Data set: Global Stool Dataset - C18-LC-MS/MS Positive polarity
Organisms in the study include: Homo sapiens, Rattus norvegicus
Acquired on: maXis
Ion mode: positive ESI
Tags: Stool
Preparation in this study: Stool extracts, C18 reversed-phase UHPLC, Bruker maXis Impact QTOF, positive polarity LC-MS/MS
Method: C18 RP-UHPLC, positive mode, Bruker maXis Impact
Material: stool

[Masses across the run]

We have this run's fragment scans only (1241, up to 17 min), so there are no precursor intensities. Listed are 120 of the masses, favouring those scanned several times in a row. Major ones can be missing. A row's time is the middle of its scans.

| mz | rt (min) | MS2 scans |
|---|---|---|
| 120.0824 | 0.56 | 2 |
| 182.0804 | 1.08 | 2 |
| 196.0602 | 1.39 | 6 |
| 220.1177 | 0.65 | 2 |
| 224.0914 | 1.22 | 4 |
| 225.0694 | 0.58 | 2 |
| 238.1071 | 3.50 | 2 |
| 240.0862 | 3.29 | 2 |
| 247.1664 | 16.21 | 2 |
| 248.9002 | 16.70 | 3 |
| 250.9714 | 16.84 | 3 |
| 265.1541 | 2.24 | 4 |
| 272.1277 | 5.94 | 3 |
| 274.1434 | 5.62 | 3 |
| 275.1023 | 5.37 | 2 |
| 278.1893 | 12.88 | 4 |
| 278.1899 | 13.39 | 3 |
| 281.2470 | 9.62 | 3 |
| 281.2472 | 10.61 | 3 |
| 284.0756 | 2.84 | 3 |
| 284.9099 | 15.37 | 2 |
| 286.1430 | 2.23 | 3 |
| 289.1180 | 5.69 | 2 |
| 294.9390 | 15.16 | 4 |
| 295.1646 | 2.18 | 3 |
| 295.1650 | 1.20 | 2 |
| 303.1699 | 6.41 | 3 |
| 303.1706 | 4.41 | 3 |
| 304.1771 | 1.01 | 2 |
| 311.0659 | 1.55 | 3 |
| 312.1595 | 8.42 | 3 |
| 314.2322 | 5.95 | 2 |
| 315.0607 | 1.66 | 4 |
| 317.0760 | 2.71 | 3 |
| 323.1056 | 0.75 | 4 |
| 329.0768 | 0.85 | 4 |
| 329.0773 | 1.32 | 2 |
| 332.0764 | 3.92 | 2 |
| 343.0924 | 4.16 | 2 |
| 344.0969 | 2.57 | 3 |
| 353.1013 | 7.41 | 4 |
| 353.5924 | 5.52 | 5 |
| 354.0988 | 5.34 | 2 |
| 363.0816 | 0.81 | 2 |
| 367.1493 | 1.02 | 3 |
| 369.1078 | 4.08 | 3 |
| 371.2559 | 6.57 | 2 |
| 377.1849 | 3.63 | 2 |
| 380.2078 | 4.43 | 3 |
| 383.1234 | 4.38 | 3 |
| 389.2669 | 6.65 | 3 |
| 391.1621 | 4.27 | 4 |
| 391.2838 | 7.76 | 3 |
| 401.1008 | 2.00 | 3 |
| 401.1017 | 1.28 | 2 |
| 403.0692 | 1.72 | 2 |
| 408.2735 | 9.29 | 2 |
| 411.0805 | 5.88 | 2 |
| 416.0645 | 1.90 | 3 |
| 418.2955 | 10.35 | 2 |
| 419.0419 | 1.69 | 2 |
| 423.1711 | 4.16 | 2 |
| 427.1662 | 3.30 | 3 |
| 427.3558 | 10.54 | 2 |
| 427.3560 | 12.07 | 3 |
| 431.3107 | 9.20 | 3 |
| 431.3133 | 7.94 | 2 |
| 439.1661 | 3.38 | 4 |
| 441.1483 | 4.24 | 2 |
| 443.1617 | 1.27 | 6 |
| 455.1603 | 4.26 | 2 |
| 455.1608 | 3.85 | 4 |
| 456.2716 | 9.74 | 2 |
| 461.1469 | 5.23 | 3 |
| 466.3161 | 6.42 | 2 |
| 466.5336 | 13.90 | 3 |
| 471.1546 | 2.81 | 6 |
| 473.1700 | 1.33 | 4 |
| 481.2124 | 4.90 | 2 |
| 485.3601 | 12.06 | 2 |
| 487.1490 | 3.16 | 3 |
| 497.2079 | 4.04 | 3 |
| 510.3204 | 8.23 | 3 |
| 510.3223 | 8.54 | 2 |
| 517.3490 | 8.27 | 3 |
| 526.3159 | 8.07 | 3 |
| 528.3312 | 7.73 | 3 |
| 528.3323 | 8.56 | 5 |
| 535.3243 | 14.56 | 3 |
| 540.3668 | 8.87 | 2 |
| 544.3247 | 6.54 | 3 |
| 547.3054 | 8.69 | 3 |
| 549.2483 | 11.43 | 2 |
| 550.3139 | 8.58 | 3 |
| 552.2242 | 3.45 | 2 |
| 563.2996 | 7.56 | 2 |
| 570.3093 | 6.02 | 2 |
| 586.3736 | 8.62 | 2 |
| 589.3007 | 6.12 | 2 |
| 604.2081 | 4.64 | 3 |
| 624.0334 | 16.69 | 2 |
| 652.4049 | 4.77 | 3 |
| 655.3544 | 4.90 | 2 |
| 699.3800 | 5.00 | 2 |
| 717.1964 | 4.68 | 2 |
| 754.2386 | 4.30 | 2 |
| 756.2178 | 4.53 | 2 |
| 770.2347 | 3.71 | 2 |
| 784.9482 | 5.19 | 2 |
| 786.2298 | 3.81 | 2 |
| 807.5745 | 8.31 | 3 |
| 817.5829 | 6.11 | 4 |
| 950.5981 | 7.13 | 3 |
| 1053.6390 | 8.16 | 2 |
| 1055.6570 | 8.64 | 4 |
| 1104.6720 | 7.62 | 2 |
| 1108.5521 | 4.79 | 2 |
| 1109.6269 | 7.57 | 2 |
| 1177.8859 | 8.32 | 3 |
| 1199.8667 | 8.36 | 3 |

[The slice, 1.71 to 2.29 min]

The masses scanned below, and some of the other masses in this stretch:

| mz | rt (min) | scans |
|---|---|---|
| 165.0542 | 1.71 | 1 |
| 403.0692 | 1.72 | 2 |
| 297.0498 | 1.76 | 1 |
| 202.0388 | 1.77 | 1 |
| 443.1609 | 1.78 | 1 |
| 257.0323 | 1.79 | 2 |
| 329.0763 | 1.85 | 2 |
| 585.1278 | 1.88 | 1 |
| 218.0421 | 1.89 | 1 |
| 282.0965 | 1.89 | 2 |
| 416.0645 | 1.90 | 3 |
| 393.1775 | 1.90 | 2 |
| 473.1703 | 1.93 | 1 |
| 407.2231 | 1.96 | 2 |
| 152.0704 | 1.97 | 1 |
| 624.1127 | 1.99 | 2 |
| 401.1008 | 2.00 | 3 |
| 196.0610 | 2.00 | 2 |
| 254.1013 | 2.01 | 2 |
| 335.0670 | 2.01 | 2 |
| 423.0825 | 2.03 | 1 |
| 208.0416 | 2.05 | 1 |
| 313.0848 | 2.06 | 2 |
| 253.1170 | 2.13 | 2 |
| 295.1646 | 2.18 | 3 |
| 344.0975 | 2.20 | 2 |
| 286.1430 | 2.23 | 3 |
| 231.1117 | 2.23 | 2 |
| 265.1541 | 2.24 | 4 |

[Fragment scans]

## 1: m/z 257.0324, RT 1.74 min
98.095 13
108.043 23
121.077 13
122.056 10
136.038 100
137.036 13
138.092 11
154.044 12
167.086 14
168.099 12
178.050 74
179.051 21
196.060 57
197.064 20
Candidate ion formulas, none certain: C9H10N2O5P+ 0.30; C10H10ClN2O4+ 0.12.

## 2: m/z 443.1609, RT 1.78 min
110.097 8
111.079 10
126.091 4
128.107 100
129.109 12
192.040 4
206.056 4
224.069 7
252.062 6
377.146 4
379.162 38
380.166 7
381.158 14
Fragments with one fitting formula: 128.107 C7H14NO+, 110.097 C7H12N+.

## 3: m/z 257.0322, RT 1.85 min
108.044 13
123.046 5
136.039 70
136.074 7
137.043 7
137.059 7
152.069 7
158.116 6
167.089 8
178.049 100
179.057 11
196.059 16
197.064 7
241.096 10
Candidate ion formulas, none certain: C9H10N2O5P+ 0.62; C10H10ClN2O4+ 0.15. Top candidate: [M+H]+ of C9H9N2O5P. Assuming C9H10N2O5P+: assigned ions: 152.069 C8H10NO2+, 137.059 C8H9O2+, 136.039 C7H6NO2+, 108.044 C6H6NO+.

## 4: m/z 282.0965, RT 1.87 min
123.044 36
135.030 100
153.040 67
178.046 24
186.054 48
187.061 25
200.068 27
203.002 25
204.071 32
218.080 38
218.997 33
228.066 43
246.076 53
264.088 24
Best ion formula, uncertain: C13H16NO6+.

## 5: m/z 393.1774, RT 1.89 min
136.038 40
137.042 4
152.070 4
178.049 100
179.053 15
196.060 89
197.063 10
Candidate ion formulas, none certain: C18H25N4O6+ 0.09.

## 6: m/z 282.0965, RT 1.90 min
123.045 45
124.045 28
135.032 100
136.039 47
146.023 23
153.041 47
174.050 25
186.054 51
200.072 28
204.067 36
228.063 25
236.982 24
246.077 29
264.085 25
Best ion formula, uncertain: C13H16NO6+.

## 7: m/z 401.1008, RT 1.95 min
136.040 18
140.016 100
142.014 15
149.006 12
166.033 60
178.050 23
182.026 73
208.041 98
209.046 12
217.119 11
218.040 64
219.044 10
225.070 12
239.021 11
Mass differences fit C6H8O6 to 225.070. Fragments with one fitting formula: 142.014 C5H4NO4+. Candidate ion formulas, none certain: C16H21N2O8S+ 0.37.

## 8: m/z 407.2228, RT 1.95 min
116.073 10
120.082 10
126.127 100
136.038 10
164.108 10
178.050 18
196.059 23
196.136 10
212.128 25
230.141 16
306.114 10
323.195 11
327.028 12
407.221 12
Fragments with one fitting formula: 164.108 C10H14NO+, 126.127 C8H16N+.

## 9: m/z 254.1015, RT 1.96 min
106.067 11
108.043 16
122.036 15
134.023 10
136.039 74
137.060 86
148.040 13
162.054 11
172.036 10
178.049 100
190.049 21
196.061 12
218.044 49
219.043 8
C12H16NO5+; most likely C12H15NO5 as [M+H]+. No structure assigned. Estimated probability 0.81.
Annotated peaks: 190.049 C10H8NO3+; 178.049 C9H8NO3+ loss of C3H8O2; 172.036 C7H8O5+•; 162.054 C9H8NO2+ loss of C3H8O3; 148.040 C8H6NO2+ loss of C4H10O3; 137.060 C8H9O2+ loss of C4H7NO3; 136.039 C7H6NO2+ loss of C5H10O3; 134.023 C7H4NO2+ loss of C5H12O3; 122.036 C7H6O2+•

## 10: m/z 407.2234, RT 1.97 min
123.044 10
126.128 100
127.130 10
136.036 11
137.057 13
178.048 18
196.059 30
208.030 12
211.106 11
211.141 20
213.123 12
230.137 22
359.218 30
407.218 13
Fragments with one fitting formula: 126.128 C8H16N+, 123.044 C7H7O2+.

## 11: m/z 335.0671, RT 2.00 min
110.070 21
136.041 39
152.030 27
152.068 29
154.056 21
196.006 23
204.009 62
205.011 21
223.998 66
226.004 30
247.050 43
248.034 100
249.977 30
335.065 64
Best ion formula, uncertain: C13H16N2NaO5S+. Estimated probability 0.58.
Possible structures for C13H16N2O5S [M+Na]+ (probability): Acetaminophen mercapturate, CC(=O)Nc1ccc(O)c(SCC(NC(C)=O)C(=O)O)c1: 0.48; not listed: 0.52
Annotated peaks: 335.065 C13H16N2NaO5S+ (precursor); 249.977 C8H5NNaO5S+ loss of C5H11N; 248.034 C10H11NNaO3S+ loss of C3H5NO2; 247.050 C10H12N2NaO2S+ loss of C3H4O3; 226.004 C8H6N2O4S+•; 223.998 C7H7NNaO4S+ loss of C6H9NO; 204.009 C8H7NNaO2S+ loss of C5H9NO3; 196.006 C8H6NO3S+ loss of C5H10NNaO2; 154.056 C7H10N2S+•; 152.068 C6H11NNaO2+ loss of C7H5NO3S

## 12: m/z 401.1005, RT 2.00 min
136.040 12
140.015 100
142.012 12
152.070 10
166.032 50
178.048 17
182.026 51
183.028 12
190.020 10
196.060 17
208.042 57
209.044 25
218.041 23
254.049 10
C16H21N2O8S+; most likely C16H20N2O8S as [M+H]+. No structure assigned. Estimated probability 0.88. Class: Carboxylic acids and derivatives.
Annotated peaks: 254.049 C11H12NO4S+ loss of C5H9NO4; 218.041 C8H10O7+•; 208.042 C10H10NO2S+ loss of C6H11NO6; 196.060 C9H10NO4+; 190.020 C9H6N2OS+•; 182.026 C8H8NO2S+; 178.048 C9H8NO3+; 166.032 C8H8NOS+; 152.070 C8H10NO2+; 142.012 C5H4NO4+; 140.015 C6H6NOS+

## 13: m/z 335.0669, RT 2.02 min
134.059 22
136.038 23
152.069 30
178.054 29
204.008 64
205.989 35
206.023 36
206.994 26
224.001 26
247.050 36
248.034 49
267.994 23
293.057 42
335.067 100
Best ion formula, uncertain: C13H16N2NaO5S+. Estimated probability 0.56.
Possible structures for C13H16N2O5S [M+Na]+ (probability): Acetaminophen mercapturate, CC(=O)Nc1ccc(O)c(SCC(NC(C)=O)C(=O)O)c1: 0.43; not listed: 0.57
Annotated peaks: 335.067 C13H16N2NaO5S+ (precursor); 293.057 C11H14N2NaO4S+ loss of C2H2O; 248.034 C10H11NNaO3S+ loss of C3H5NO2; 247.050 C10H12N2NaO2S+ loss of C3H4O3; 224.001 C9H6NO4S+ loss of C4H10NNaO; 204.008 C8H7NNaO2S+ loss of C5H9NO3; 152.069 C8H10NO2+ loss of C5H6NNaO3S; 134.059 C8H8NO+

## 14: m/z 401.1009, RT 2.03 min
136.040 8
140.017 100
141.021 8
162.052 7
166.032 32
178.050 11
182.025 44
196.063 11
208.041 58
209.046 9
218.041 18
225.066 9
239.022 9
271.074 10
C16H21N2O8S+; most likely C16H20N2O8S as [M+H]+. No structure assigned. Estimated probability 0.89. Class: Carboxylic acids and derivatives.
Annotated peaks: 271.074 C11H15N2O4S+ loss of C5H6O4; 239.022 C7H11O7S+ loss of C9H10N2O; 218.041 C8H10O7+•; 208.041 C10H10NO2S+ loss of C6H11NO6; 196.063 C6H14NO4S+; 178.050 C9H8NO3+; 166.032 C8H8NOS+; 140.017 C6H6NOS+

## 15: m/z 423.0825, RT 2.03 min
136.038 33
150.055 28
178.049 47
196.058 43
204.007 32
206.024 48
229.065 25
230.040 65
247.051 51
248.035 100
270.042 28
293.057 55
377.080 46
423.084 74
Appears at about the same time as scan 12, and together they fit one molecule, C16H20N2O8S, as [M+H]+ there and [M+Na]+ here. That would make the ion C16H20N2NaO8S+.
Annotated peaks: 423.084 C16H20N2NaO8S+ (precursor); 270.042 C11H12NO5S+ loss of C5H8NNaO3; 247.051 C10H12N2NaO2S+ loss of C6H8O6; 206.024 C8H9NNaO2S+; 196.058 C7H11NNaO4+; 178.049 C9H8NO3+; 150.055 C8H8NO2+; 136.038 C7H6NO2+

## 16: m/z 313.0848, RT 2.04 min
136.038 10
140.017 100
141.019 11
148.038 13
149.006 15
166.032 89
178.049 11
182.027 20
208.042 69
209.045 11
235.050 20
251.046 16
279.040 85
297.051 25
[M+H]+ of C13H16N2O5S, probably Acetaminophen mercapturate, CC(=O)Nc1ccc(O)c(SCC(NC(C)=O)C(=O)O)c1. Estimated probability 0.74. Class: Carboxylic acids and derivatives.
Possible structures for C13H16N2O5S [M+H]+ (probability): Acetaminophen mercapturate, CC(=O)Nc1ccc(O)c(SCC(NC(C)=O)C(=O)O)c1: 0.74; not listed: 0.26
Annotated peaks: 208.042 C10H10NO2S+ loss of C3H7NO3; 182.027 C8H8NO2S+ (piece *Sc1cc(NC(C)=O)ccc1O); 178.049 C9H8NO3+ loss of C4H9NO2S; 166.032 C8H8NOS+ loss of C5H9NO4; 149.006 C8H5OS+ loss of C5H12N2O4; 140.017 C6H6NOS+ loss of C7H11NO4; 136.038 C7H6NO2+ loss of C6H11NO3S

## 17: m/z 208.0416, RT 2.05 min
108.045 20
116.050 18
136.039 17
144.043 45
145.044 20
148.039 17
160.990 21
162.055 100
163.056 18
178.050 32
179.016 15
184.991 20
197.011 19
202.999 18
Fragments with one fitting formula: 116.050 C8H6N+.

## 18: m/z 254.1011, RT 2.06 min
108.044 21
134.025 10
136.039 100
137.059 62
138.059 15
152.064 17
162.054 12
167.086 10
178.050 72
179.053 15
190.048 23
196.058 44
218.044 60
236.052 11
Mass differences fit C6H10O4 to 108.044. Candidate ion formulas, none certain: C12H16NO5+ 0.24.

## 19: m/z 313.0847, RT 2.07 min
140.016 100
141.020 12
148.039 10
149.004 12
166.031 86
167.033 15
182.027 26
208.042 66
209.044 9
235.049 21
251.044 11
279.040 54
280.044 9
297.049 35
[M+H]+ of C13H16N2O5S, probably Acetaminophen mercapturate, CC(=O)Nc1ccc(O)c(SCC(NC(C)=O)C(=O)O)c1. Estimated probability 0.75. Class: Carboxylic acids and derivatives.
Possible structures for C13H16N2O5S [M+H]+ (probability): Acetaminophen mercapturate, CC(=O)Nc1ccc(O)c(SCC(NC(C)=O)C(=O)O)c1: 0.75; not listed: 0.25
Annotated peaks: 208.042 C10H10NO2S+ loss of C3H7NO3; 182.027 C8H8NO2S+ (piece *Sc1cc(NC(C)=O)ccc1O); 166.031 C8H8NOS+ loss of C5H9NO4; 148.039 C8H6NO2+ loss of C5H11NO3S; 140.016 C6H6NOS+ loss of C7H11NO4

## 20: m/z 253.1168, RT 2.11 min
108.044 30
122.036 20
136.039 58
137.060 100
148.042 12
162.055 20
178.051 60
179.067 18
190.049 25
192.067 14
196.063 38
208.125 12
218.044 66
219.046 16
C12H17N2O4+; most likely C12H16N2O4 as [M+H]+. No structure assigned. A better scan would help confirm this. Estimated probability 0.81.
Annotated peaks: 190.049 C10H8NO3+; 162.055 C9H8NO2+ loss of C3H9NO2; 137.060 C8H9O2+ loss of C4H8N2O2; 136.039 C7H6NO2+ loss of C5H11NO2; 122.036 C7H6O2+•; 108.044 C6H6NO+ loss of C6H11NO3

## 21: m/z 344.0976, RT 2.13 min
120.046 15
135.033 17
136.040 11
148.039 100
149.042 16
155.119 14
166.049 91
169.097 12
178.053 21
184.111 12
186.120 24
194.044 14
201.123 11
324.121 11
Best ion formula, uncertain: C14H18NO9+. Estimated probability 0.57.
Annotated peaks: 194.044 C9H8NO4+ loss of C5H10O5; 166.049 C8H8NO3+ loss of C6H10O6; 148.039 C8H6NO2+ loss of C6H12O7; 136.040 C7H6NO2+

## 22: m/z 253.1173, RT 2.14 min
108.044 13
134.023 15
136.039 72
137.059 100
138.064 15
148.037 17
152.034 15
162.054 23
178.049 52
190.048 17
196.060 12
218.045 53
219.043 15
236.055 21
C12H17N2O4+; most likely C12H16N2O4 as [M+H]+. No structure assigned. A better scan would help confirm this. Estimated probability 0.83.
Annotated peaks: 196.060 C9H10NO4+ loss of C3H7N; 178.049 C9H8NO3+ loss of C3H9NO; 162.054 C9H8NO2+ loss of C3H9NO2; 152.034 C7H6NO3+ loss of C5H11NO; 137.059 C8H9O2+ loss of C4H8N2O2; 136.039 C7H6NO2+ loss of C5H11NO2; 134.023 C7H4NO2+ loss of C5H13NO2; 108.044 C6H6NO+ loss of C6H11NO3

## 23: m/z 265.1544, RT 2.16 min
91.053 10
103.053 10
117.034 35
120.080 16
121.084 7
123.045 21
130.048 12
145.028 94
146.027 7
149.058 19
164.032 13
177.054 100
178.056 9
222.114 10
[M+H]+ of C14H20N2O3, probably Feruloylputrescine, COc1cc(C=CC(=O)NCCCCN)ccc1O. Estimated probability 0.89. Class: Cinnamic acids and derivatives.
Possible structures for C14H20N2O3 [M+H]+ (probability): Feruloylputrescine, COc1cc(C=CC(=O)NCCCCN)ccc1O: 0.89; not listed: 0.11
Annotated peaks: 177.054 C10H9O3+ feruloyl acylium; 149.058 C9H9O2+ (piece *C=Cc1ccc(O)c(OC)c1); 145.028 C9H5O2+; 123.045 C7H7O2+ (piece *c1ccc(O)c(OC)c1); 120.080 C8H10N+ loss of C6H11NO3; 117.034 C8H5O+ loss of C6H16N2O2; 103.053 C8H7+ loss of C6H14N2O3

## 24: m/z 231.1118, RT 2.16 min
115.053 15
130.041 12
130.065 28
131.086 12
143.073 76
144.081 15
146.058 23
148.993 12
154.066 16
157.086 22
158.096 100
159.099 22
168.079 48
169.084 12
[M+H]+ of C13H14N2O2, probably Tetrahydroharman-3-carboxylic acid, CC1NC(C(=O)O)Cc2c1[nH]c1ccccc21. Estimated probability 0.79. Class: Harmala alkaloids. A better scan would help confirm this.
Possible structures for C13H14N2O2 [M+H]+ (probability): Tetrahydroharman-3-carboxylic acid, CC1NC(C(=O)O)Cc2c1[nH]c1ccccc21: 0.79; not listed: 0.21
Annotated peaks: 168.079 C12H10N+ loss of CH5NO2; 158.096 C11H12N+ loss of C2H3NO2; 144.081 C10H10N+ loss of C3H5NO2; 143.073 C10H9N+•; 131.086 C10H11+ loss of C3H4N2O2; 130.065 C9H8N+ indolylmethyl (quinolinium); 130.041 C9H6O+•

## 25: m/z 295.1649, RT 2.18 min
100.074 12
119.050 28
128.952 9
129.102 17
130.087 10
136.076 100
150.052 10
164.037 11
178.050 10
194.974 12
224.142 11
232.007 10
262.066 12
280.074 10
C15H23N2O4+; most likely C15H22N2O4 as [M+H]+. No structure assigned. Estimated probability 0.79. Class: Carboxylic acids and derivatives.
Possible structures for C15H22N2O4 [M+H]+ (probability): CCCCC(NC(=O)C(N)Cc1ccc(O)cc1)C(=O)O: 0.07; H-Tyr-Leu-OH, CC(C)CC(NC(=O)C(N)Cc1ccc(O)cc1)C(=O)O: 0.04; not listed: 0.89
Annotated peaks: 178.050 C9H8NO3+ loss of C6H15NO; 136.076 C8H10NO+ loss of C7H13NO3; 129.102 C6H13N2O+ loss of C9H10O3

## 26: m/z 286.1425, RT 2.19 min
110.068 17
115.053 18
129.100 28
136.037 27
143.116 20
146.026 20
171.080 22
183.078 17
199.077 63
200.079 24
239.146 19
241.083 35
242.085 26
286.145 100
The ion is C17H20NO3+. A better scan would help confirm this. Some main peaks are unassigned, so the spectrum may be mixed.

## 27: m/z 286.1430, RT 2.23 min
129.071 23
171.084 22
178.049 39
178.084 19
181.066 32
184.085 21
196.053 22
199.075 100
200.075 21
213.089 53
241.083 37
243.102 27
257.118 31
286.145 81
C17H20NO3+; most likely C17H19NO3 as [M+H]+. No structure assigned.

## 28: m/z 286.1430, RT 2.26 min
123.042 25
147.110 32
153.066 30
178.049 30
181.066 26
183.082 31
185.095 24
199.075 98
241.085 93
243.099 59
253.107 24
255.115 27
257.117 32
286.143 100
C17H20NO3+; most likely C17H19NO3 as [M+H]+. No structure assigned.

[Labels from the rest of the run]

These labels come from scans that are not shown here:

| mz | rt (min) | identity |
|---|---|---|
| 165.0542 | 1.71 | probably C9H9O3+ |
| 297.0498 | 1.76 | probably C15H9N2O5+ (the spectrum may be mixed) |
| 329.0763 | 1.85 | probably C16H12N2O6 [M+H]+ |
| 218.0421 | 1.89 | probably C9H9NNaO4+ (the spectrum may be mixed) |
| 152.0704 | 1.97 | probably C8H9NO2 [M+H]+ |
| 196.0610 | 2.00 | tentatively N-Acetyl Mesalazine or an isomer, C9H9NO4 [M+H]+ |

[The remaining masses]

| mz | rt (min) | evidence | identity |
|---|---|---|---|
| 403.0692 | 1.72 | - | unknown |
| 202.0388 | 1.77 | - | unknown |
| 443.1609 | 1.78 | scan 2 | unknown |
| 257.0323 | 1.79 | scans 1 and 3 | unknown |
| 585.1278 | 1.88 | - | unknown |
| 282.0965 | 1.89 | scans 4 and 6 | tentatively C13H16NO6+ |
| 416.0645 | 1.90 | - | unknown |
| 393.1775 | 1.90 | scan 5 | unknown |
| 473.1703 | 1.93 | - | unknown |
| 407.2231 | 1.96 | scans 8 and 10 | unknown |
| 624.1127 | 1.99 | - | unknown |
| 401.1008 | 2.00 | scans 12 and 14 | probably C16H20N2O8S [M+H]+ |
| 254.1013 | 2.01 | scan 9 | probably C12H15NO5 [M+H]+ |
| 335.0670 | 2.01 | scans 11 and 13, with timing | probably [M+Na]+ of the molecule that gives 313.0848 (likely Acetaminophen mercapturate) |
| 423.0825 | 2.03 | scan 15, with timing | probably [M+Na]+ of the molecule that gives 401.1008 (C16H20N2O8S) |
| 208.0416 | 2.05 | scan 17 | unknown |
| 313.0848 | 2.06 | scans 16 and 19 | likely Acetaminophen mercapturate, C13H16N2O5S [M+H]+ |
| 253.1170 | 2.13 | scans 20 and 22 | probably C12H16N2O4 [M+H]+ |
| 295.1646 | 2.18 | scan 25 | probably C15H22N2O4 [M+H]+ |
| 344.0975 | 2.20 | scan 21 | tentatively C14H18NO9+ |
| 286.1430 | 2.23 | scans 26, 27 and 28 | probably C17H19NO3 [M+H]+ |
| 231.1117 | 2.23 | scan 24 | likely Tetrahydroharman-3-carboxylic acid, C13H14N2O2 [M+H]+ |
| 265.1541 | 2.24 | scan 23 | likely Feruloylputrescine, C14H20N2O3 [M+H]+ |

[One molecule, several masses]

- At 2.00 min, 2 masses probably come from one molecule, C16H20N2O8S: 401.1008 [M+H]+ and 423.0825 [M+Na]+.
- At 2.06 min, 2 masses probably come from one molecule, likely Acetaminophen mercapturate (C13H16N2O5S): 313.0848 [M+H]+ and 335.0670 [M+Na]+.